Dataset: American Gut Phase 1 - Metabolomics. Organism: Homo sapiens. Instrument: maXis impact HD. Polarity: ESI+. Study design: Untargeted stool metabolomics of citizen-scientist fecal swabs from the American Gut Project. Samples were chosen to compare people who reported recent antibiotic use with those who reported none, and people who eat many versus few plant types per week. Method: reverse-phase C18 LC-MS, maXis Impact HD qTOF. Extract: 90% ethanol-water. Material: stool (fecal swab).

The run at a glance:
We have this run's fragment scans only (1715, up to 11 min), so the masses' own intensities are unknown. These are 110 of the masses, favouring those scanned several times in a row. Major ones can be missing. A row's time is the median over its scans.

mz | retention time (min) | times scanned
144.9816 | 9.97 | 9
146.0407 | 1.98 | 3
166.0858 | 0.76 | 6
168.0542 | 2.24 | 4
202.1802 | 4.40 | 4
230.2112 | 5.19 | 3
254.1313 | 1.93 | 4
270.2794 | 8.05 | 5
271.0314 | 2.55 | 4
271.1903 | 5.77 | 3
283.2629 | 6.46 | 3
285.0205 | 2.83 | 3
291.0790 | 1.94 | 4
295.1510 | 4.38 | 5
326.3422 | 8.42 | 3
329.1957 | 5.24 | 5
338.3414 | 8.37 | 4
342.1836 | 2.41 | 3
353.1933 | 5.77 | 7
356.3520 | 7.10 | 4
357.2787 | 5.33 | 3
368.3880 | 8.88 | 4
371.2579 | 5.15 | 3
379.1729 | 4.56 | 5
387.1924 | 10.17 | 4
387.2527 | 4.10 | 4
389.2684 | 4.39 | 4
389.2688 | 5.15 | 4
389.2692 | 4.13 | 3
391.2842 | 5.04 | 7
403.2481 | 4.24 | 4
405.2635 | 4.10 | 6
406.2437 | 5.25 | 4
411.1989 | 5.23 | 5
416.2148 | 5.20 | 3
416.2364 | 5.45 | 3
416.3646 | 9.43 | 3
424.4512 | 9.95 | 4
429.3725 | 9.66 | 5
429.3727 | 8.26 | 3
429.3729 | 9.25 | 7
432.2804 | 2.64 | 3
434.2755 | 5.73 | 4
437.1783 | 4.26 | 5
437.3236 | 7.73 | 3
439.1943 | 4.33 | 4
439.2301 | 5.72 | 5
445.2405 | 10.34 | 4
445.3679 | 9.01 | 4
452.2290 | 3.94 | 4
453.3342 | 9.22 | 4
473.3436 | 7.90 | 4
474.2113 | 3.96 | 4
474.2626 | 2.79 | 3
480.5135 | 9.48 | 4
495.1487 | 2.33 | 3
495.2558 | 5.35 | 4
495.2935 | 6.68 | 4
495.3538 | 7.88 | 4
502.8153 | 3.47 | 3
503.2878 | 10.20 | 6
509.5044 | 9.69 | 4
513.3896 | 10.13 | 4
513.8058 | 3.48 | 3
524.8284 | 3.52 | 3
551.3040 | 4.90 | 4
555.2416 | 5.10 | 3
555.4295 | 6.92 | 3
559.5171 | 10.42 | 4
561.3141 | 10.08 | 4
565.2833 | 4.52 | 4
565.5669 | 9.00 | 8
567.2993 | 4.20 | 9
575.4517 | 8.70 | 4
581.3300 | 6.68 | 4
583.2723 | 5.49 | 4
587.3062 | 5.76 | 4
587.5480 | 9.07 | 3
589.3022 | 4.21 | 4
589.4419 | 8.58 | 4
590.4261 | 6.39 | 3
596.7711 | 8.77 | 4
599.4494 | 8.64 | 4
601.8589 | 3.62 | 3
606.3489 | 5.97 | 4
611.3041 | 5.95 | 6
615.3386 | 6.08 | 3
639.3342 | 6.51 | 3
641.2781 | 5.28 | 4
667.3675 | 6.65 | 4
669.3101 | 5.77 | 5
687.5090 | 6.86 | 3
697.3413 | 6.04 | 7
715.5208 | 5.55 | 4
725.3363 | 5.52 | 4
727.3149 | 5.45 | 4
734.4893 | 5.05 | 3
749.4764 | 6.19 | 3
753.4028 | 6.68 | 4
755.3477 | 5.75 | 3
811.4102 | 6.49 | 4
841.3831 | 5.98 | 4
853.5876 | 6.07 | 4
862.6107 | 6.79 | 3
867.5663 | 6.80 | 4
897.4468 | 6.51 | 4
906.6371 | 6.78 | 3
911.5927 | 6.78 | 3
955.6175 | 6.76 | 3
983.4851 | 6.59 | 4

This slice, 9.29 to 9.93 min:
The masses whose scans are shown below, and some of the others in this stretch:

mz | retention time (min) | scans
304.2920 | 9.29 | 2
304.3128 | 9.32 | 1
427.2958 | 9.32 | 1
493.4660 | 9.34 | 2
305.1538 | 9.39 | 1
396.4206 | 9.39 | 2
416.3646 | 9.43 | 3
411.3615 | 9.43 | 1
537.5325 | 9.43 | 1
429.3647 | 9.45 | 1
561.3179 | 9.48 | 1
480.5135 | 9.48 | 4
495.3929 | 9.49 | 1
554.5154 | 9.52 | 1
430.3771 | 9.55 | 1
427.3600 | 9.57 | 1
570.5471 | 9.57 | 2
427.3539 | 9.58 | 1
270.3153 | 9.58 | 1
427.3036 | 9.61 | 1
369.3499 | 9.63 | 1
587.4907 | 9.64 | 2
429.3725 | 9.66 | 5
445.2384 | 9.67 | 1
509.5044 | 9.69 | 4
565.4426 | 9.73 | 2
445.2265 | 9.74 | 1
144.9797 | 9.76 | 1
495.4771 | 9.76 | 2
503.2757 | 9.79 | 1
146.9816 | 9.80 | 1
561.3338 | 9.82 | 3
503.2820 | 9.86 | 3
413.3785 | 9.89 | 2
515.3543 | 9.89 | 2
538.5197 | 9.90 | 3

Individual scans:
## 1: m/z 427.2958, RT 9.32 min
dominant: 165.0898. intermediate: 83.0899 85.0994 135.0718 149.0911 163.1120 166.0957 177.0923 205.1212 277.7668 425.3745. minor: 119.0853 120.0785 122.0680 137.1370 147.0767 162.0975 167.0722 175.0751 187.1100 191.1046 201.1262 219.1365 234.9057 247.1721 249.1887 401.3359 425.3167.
Tentative composition C26H39N2O3+.
Peaks: 119.0853 C9H11+; 147.0767 C5H11N2O3+; 149.0911 C5H13N2O3+; 163.1120 C11H15O+; 165.0898 C10H13O2+; 175.0751 C11H11O2+; 201.1262 C14H17O+; 205.1212 C13H17O2+; 219.1365 C14H19O2+

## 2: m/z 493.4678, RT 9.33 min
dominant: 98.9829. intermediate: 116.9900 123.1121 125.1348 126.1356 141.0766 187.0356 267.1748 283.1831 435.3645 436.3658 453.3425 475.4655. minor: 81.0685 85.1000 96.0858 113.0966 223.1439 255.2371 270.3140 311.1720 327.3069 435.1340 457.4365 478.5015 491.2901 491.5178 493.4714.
Fragments with one fitting formula: 141.0766 C5H9N4O+, 113.0966 C7H13O+, 85.1000 C6H13+.

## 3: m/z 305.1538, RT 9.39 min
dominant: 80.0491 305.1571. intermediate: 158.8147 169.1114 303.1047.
[M+H]+ of C16H21ClN4, probably Mepiprazole, Cc1cc(CCN2CCN(c3cccc(Cl)c3)CC2)n[nH]1. A better scan would help confirm this.
Peaks: 80.0491 C5H6N+
Ranked candidates for C16H21ClN4 [M+H]+: Mepiprazole, Cc1cc(CCN2CCN(c3cccc(Cl)c3)CC2)n[nH]1 (0.79); not listed (0.21)

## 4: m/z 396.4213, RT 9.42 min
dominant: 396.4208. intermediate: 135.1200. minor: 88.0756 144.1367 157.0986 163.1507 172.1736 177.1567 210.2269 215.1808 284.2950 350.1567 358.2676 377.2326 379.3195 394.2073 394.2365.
Tentative composition C26H54NO+. A better scan would help confirm this.

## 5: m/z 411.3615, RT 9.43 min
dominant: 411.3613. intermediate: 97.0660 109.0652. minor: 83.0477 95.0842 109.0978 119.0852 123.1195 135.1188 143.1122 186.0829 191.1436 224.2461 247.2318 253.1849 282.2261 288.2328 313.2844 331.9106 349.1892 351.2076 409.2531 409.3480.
Tentative composition C29H47O+. A better scan would help confirm this.

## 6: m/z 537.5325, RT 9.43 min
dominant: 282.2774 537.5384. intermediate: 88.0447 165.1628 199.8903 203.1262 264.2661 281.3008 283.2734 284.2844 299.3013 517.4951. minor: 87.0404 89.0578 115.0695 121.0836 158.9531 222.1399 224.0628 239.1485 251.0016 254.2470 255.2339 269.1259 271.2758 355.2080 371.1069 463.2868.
Tentatively N-[2-(hexadecanoylamino)ethyl]hexadecanamide, CCCCCCCCCCCCCCCC(=O)NCCNC(=O)CCCCCCCCCCCCCCC or a related isomer (C34H68N2O2, [M+H]+). A better scan would help confirm this.
Peaks: 165.1628 C12H21+; 254.2470 C16H32NO+; 282.2774 C18H36NO+; 283.2734 C17H35N2O+; 537.5384 precursor

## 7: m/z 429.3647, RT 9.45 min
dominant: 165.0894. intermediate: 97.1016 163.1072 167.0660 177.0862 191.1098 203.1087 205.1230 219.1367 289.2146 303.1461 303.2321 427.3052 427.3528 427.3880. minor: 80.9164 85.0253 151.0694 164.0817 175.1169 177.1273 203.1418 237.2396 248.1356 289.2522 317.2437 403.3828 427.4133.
Fragments with one fitting formula: 163.1072 C6H15N2O3+, 97.1016 C7H13+.

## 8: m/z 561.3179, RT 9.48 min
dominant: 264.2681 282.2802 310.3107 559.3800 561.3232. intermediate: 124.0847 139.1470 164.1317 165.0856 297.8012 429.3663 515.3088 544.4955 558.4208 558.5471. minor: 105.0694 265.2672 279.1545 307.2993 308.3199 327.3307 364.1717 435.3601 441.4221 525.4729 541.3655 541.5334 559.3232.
Fragments with one fitting formula: 139.1470 C10H19+, 105.0694 C8H9+.

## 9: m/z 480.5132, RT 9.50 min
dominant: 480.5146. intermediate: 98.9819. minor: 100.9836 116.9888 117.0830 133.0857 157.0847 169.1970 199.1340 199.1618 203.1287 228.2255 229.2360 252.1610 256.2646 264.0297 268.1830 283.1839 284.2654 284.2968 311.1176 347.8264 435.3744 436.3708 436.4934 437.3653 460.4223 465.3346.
Tentative composition C32H66NO+. A better scan would help confirm this.

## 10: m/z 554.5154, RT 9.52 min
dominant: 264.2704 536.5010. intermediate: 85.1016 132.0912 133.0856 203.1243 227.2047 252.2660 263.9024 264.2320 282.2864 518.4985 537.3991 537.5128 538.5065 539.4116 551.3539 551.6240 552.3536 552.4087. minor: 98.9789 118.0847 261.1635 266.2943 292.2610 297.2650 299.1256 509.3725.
Ion formula C34H68NO4+; adduct and structure open.

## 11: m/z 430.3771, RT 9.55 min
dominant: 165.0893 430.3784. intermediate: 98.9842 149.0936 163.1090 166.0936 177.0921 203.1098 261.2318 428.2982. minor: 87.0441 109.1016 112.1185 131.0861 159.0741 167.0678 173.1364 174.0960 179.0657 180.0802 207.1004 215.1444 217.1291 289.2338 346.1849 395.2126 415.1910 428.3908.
Fragments with one fitting formula: 131.0861 C10H11+, 109.1016 C8H13+.

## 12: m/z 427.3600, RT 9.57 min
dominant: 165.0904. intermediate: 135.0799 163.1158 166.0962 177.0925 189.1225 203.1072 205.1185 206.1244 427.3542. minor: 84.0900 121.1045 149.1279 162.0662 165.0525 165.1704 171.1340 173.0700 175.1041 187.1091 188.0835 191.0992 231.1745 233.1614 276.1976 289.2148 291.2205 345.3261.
Tentative composition C29H47O2+. A better scan would help confirm this.
Peaks: 135.0799 C9H11O+; 165.0904 C10H13O2+; 203.1072 C13H15O2+; 231.1745 C16H23O+; 289.2148 C19H29O2+; 427.3542 precursor

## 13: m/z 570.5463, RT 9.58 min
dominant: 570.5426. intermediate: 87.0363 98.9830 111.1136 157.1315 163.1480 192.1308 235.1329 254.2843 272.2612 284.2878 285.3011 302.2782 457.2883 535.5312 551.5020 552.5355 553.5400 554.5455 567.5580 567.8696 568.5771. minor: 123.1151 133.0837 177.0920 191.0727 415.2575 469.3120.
Tentative composition C35H72NO4+.

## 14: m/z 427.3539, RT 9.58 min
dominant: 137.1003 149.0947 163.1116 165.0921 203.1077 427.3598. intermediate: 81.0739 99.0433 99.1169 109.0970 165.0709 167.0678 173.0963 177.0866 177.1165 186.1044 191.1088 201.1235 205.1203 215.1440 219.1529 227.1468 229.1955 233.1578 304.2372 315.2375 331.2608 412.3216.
Tentative composition C29H47O2+. A better scan would help confirm this.

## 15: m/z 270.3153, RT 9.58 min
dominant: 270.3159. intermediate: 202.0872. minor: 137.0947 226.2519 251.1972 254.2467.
Ion formula C18H40N+; adduct and structure open.

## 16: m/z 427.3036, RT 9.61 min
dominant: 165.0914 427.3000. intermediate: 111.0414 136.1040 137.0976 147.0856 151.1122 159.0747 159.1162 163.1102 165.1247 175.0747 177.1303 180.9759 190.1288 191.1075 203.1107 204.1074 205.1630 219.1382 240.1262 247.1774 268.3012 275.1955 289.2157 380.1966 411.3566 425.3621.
Fragments with one fitting formula: 165.0914 C10H13O2+, 159.1162 C12H15+, 151.1122 C10H15O+.

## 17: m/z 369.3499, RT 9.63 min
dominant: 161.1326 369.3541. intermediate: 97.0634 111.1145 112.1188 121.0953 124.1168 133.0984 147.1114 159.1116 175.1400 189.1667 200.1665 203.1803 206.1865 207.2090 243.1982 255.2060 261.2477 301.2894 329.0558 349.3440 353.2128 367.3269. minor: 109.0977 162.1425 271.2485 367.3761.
Mass differences fit HF to 349.3440. Fragments with one fitting formula: 161.1326 C12H17+.

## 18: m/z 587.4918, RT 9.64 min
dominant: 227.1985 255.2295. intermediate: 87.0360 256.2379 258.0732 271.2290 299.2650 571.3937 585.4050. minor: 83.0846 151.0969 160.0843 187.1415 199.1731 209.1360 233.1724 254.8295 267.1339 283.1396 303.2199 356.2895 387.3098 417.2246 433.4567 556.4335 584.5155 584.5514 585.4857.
Tentative composition C34H67O7+. A better scan would help confirm this.

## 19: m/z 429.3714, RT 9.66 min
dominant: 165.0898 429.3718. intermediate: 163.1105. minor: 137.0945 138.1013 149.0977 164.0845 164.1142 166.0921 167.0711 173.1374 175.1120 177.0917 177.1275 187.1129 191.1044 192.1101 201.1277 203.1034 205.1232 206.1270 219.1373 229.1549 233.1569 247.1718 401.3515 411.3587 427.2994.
Ion formula C29H49O2+; adduct and structure open. A better scan would help confirm this.
Peaks: 163.1105 C11H15O+; 165.0898 C10H13O2+; 175.1120 C12H15O+; 177.0917 C11H13O2+; 177.1275 C12H17O+; 201.1277 C14H17O+; 219.1373 C14H19O2+; 429.3718 precursor

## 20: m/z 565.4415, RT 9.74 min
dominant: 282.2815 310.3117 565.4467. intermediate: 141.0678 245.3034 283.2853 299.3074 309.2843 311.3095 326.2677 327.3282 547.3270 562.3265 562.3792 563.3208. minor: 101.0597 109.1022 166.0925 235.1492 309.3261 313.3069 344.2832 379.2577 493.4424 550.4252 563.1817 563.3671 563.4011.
Tentative composition C32H62NaO6+. Another ion of the same compound would help confirm this.

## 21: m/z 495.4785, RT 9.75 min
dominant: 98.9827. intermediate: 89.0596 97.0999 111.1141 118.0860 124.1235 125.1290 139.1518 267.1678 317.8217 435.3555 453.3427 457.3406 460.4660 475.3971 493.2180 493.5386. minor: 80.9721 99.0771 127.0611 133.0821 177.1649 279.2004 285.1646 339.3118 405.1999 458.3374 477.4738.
Tentative composition C32H63O3+. A better scan would help confirm this. Much of the strong signal is not assigned to this ion.

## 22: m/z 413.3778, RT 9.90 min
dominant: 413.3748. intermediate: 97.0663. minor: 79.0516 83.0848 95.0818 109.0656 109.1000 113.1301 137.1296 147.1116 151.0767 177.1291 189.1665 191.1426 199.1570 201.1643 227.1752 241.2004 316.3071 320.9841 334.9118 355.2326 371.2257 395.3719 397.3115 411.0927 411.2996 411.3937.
Ion formula C29H49O+; adduct and structure open.

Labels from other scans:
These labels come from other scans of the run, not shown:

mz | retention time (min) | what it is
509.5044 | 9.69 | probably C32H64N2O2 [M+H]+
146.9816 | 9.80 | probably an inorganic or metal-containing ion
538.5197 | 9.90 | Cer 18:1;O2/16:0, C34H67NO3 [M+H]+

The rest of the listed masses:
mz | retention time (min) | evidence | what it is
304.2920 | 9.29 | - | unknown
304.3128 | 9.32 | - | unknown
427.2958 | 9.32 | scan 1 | tentatively C26H39N2O3+
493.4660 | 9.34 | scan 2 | unknown
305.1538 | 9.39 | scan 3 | likely Mepiprazole, C16H21ClN4 [M+H]+
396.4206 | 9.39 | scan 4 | tentatively C26H54NO+
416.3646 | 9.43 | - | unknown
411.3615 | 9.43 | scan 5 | tentatively C29H47O+
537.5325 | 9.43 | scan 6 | tentatively N-[2-(hexadecanoylamino)ethyl]hexadecanamide or an isomer, C34H68N2O2 [M+H]+, usually a lab contaminant
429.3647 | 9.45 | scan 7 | unknown
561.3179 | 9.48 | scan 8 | unknown
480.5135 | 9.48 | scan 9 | tentatively C32H66NO+
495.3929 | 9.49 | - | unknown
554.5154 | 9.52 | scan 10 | probably C34H68NO4+
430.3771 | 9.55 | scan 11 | unknown
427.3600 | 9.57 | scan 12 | tentatively C29H47O2+
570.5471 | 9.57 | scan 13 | tentatively C35H72NO4+
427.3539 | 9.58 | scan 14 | tentatively C29H47O2+
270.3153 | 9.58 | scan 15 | probably C18H40N+
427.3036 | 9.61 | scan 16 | unknown
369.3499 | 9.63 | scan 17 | unknown
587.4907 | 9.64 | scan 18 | tentatively C34H67O7+
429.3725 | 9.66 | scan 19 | probably C29H49O2+
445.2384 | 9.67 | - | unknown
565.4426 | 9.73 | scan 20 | tentatively C32H62NaO6+
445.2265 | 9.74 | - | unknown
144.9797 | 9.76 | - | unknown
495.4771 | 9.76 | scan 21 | tentatively C32H63O3+ (the spectrum may be mixed)
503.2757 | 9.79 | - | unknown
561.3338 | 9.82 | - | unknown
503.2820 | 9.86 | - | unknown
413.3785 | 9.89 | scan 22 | probably C29H49O+
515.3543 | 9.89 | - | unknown